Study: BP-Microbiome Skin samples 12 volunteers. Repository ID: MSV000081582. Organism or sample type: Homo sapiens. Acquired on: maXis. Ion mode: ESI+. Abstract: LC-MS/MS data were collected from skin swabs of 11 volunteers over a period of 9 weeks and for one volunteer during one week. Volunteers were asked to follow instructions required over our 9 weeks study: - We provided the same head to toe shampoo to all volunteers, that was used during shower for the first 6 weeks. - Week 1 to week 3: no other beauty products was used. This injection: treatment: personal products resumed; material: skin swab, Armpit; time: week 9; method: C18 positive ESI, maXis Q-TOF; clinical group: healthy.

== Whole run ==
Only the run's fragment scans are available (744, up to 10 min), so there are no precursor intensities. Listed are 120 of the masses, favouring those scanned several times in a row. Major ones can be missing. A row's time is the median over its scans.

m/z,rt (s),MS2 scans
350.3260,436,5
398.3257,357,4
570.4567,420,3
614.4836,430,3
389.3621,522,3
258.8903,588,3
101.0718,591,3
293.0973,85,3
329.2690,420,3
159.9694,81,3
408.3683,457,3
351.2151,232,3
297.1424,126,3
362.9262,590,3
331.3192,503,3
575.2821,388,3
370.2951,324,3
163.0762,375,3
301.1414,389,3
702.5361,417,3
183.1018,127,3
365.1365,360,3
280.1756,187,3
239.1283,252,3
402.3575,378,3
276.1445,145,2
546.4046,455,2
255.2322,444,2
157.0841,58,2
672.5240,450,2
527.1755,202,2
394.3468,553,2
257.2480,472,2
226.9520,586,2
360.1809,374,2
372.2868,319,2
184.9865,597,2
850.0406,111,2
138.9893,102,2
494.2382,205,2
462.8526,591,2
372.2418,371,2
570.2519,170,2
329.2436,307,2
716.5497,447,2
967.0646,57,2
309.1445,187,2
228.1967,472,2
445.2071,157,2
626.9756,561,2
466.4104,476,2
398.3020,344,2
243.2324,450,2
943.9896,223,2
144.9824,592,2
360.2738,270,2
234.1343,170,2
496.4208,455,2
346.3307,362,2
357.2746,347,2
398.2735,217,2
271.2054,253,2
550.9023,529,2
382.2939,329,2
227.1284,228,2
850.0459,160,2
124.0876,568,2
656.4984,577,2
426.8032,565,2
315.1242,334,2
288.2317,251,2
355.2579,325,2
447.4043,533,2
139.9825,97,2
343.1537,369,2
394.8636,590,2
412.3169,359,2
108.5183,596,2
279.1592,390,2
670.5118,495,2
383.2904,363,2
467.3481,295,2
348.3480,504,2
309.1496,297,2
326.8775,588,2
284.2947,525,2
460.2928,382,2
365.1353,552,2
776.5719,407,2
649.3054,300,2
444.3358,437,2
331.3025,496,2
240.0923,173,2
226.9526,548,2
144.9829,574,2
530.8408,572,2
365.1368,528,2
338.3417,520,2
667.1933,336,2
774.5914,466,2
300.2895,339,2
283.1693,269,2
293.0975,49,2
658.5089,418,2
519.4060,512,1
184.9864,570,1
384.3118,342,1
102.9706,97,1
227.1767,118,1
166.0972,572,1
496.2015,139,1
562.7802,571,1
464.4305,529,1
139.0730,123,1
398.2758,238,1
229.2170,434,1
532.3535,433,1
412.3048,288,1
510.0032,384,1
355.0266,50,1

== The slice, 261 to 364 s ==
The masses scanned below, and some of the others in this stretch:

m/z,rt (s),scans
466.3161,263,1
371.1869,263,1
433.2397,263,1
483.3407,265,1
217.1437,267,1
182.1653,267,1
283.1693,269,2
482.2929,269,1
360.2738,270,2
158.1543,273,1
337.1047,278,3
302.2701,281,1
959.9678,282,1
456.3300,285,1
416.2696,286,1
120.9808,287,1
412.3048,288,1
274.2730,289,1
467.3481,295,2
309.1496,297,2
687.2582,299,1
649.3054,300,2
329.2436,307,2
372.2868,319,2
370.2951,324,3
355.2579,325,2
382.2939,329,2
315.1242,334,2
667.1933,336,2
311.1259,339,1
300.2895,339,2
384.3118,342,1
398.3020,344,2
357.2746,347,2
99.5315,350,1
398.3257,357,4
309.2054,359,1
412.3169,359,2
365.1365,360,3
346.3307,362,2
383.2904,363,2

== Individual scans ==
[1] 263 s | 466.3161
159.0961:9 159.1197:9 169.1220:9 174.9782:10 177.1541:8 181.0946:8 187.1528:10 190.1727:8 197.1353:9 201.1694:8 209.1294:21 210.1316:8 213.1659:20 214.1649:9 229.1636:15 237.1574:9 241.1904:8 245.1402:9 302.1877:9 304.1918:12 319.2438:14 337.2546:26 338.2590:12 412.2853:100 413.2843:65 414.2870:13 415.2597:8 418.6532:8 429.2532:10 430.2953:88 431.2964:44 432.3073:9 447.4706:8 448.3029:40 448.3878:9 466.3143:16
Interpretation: [M+H]+ of C26H43NO6; best candidate, uncertain: glycocholic acid, CC(CCC(=O)NCC(=O)O)C1CCC2C3C(O)CC4CC(O)CCC4(C)C3CC(O)C12C. Class: Steroids and steroid derivatives.
Chance of each structure for C26H43NO6 [M+H]+: glycocholic acid, CC(CCC(=O)NCC(=O)O)C1CCC2C3C(O)CC4CC(O)CCC4(C)C3CC(O)C12C: 0.66; CC(CCC(=O)NCC(=O)O)C1CCC2C3(O)CCC4CC(O)CCC4(C)C3CC(O)C12C: 0.04; not listed: 0.30
Assigned peaks: 169.1220 C10H17O2+; 304.1918 C18H26NO3+; 319.2438 C24H31+; 337.2546 C24H33O+; 412.2853 C26H38NO3+ (3 H2O lost); 430.2953 C26H40NO4+ (2 H2O lost); 448.3029 C26H42NO5+ (H2O lost); 466.3143 precursor

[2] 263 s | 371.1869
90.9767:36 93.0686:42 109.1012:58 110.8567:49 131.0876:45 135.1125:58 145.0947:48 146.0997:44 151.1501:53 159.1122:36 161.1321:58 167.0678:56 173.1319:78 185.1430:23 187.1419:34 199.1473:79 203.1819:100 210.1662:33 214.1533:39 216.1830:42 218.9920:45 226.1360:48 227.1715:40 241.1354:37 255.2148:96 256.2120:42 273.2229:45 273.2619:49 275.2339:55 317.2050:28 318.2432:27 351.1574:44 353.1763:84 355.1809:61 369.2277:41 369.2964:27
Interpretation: Composition C19H31O5S+; not identified further. This scan alone may not settle the call. Some main peaks are unassigned, so the spectrum may be mixed.

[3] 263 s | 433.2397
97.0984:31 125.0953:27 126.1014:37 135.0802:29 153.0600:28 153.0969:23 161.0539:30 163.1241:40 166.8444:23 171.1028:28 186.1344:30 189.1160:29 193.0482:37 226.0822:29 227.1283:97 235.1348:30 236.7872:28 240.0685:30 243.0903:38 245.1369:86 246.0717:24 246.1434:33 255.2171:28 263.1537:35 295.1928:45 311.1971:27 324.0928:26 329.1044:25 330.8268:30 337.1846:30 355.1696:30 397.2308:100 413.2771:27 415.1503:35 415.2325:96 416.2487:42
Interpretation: Composition C21H37O9+; not identified further. This scan alone may not settle the call. Some main peaks are unassigned, so the spectrum may be mixed.

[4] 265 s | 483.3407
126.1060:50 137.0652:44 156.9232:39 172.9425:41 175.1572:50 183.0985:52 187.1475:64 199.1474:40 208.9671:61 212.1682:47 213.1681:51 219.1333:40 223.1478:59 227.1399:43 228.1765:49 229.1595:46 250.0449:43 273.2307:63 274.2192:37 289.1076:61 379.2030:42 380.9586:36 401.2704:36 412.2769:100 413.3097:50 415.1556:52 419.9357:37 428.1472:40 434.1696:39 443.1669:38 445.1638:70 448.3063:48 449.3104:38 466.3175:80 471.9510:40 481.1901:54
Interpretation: Comes out with scan 1, and together they fit one molecule, C26H43NO6, as [M+H]+ there and [M+NH4]+ here. That would make the ion C26H47N2O6+.

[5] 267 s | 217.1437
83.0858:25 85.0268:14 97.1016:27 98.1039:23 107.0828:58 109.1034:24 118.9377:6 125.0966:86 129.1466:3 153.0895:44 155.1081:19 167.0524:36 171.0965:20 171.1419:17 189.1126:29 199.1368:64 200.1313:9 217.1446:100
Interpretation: Likely formula C11H20O4 ([M+H]+, ion C11H21O4+).

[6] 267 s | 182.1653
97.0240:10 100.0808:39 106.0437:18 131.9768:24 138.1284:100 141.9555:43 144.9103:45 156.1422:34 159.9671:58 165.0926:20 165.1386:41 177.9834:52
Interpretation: Best ion formula, uncertain: C10H20N3+. Some main peaks are unassigned, so the spectrum may be mixed.

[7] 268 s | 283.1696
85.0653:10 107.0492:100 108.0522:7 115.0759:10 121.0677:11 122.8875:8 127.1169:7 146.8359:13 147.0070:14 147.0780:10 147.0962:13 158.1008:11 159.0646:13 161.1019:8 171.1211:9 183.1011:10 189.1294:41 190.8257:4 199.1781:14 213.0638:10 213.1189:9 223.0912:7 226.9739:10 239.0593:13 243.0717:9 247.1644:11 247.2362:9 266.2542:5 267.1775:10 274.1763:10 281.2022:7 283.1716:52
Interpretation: Best ion formula, uncertain: C19H23O2+. This scan alone may not settle the call. Some main peaks are unassigned, so the spectrum may be mixed.

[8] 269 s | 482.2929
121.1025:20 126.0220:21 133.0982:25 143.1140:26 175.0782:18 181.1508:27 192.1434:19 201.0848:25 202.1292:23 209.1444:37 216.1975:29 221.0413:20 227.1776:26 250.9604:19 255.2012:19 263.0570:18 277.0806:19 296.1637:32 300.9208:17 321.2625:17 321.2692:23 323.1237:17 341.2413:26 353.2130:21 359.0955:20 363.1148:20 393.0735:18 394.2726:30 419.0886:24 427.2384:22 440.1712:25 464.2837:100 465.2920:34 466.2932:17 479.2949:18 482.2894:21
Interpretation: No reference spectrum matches. Formula: undetermined. Precursor loses H2O to 464.2837. Low-mass fragments fit 121.1025 C9H13+.

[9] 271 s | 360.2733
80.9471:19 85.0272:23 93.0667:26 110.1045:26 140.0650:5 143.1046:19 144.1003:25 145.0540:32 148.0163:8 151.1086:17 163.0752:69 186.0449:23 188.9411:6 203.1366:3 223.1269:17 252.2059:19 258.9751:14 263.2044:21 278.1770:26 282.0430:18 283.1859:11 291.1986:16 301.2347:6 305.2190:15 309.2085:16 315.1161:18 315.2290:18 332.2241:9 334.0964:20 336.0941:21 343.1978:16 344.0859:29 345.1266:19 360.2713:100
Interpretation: Best ion formula, uncertain: C19H38NO5+. This scan alone may not settle the call. Some main peaks are unassigned, so the spectrum may be mixed.

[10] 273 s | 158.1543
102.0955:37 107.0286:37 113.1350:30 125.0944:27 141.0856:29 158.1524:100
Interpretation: Best ion formula, uncertain: C9H20NO+. Some main peaks are unassigned, so the spectrum may be mixed.

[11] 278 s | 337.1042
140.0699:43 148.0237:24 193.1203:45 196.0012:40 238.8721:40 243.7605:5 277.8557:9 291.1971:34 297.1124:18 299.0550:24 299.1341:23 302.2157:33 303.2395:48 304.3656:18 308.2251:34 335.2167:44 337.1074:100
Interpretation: Best ion formula, uncertain: C18H18NaO5+. This ion alone may not settle the call.

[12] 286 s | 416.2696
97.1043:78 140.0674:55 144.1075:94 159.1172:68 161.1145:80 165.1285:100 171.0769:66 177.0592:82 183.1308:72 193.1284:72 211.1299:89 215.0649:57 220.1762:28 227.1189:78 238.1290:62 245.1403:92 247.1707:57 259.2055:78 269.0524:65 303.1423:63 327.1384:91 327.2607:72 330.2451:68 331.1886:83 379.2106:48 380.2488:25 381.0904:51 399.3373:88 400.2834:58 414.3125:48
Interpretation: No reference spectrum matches. Formula: undetermined. Precursor loses 2 H2O to 380.2488. Low-mass fragments fit 165.1285 C11H17O+, 159.1172 C12H15+.

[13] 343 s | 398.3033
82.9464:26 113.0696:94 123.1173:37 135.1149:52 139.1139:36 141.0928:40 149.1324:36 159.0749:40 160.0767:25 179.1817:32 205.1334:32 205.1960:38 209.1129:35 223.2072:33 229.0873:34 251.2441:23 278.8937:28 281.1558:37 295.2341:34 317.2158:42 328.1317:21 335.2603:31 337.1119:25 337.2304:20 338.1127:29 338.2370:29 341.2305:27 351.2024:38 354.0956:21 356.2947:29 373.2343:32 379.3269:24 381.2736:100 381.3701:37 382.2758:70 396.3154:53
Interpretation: Composition C21H40N3O4+; not identified further. This scan alone may not settle the call. Some main peaks are unassigned, so the spectrum may be mixed.

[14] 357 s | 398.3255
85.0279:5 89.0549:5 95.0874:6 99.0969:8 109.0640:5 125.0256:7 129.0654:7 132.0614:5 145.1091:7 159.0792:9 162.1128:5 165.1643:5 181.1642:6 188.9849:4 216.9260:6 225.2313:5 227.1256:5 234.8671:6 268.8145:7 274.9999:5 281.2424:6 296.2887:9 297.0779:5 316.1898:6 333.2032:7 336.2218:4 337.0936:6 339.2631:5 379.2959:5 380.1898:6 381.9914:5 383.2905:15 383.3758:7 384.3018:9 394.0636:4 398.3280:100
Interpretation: Best ion formula, uncertain: C23H44NO4+. This scan alone may not settle the call.

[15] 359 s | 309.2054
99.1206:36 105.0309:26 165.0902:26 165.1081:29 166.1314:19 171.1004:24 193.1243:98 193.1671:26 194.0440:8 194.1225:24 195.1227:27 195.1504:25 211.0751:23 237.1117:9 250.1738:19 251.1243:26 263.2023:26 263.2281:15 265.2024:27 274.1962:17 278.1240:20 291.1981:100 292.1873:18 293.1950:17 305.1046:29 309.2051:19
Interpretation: Best ion formula, uncertain: C18H29O4+. This scan alone may not settle the call. Some main peaks are unassigned, so the spectrum may be mixed.

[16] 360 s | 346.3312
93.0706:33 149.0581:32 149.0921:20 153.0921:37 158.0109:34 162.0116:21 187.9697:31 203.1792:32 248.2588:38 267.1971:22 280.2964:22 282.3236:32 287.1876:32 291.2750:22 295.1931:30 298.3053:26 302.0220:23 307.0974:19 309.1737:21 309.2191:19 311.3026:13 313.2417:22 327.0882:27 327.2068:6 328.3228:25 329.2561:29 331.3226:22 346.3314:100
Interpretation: Composition C20H44NO3+; not identified further. This scan alone may not settle the call. Some main peaks are unassigned, so the spectrum may be mixed.

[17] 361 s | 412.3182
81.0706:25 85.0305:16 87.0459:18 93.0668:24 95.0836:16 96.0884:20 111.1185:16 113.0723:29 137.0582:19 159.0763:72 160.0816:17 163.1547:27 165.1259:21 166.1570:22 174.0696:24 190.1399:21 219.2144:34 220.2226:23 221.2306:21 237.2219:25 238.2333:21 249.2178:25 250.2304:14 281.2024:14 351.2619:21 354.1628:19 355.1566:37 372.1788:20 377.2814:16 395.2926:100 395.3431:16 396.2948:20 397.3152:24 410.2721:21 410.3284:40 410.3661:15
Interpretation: Best ion formula, uncertain: C22H42N3O4+. This scan alone may not settle the call.

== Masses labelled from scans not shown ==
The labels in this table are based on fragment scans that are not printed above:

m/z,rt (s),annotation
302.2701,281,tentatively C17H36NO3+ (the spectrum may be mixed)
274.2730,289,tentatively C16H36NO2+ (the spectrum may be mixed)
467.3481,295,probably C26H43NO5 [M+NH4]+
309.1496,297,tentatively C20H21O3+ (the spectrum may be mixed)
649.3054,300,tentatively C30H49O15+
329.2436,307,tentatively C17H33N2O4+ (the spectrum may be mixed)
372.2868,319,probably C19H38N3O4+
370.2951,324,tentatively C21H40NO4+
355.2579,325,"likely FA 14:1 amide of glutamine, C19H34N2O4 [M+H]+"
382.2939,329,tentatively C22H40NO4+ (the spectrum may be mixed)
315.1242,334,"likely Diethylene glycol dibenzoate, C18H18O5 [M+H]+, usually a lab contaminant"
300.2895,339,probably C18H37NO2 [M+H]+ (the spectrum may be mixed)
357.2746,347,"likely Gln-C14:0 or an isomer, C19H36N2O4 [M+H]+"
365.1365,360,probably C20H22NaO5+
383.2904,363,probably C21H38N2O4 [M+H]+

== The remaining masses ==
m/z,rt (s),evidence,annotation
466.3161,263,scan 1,"tentatively glycocholic acid, C26H43NO6 [M+H]+"
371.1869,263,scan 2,probably C19H31O5S+ (the spectrum may be mixed)
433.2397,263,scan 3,probably C21H37O9+ (the spectrum may be mixed)
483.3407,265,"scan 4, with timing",probably [M+NH4]+ of the molecule that gives 466.3161 (tentatively glycocholic acid)
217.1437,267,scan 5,probably C11H20O4 [M+H]+
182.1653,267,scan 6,tentatively C10H20N3+ (the spectrum may be mixed)
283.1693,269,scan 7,tentatively C19H23O2+ (the spectrum may be mixed)
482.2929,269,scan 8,unassigned
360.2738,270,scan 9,tentatively C19H38NO5+ (the spectrum may be mixed)
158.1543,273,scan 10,tentatively C9H20NO+ (the spectrum may be mixed)
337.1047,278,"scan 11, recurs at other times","tentatively C18H18NaO5+ (perhaps background, or a peak's tail)"
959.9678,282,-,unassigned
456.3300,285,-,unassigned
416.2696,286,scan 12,unassigned
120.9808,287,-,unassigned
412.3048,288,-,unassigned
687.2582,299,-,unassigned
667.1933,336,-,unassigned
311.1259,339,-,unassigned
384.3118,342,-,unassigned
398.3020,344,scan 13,probably C21H40N3O4+ (the spectrum may be mixed)
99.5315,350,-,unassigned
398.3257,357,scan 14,tentatively C23H44NO4+
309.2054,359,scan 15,tentatively C18H29O4+ (the spectrum may be mixed)
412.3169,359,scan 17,tentatively C22H42N3O4+
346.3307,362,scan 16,probably C20H44NO3+ (the spectrum may be mixed)

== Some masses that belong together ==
- At 263 s, 2 masses probably come from one molecule, tentatively glycocholic acid (C26H43NO6): 466.3161 [M+H]+ and 483.3407 [M+NH4]+.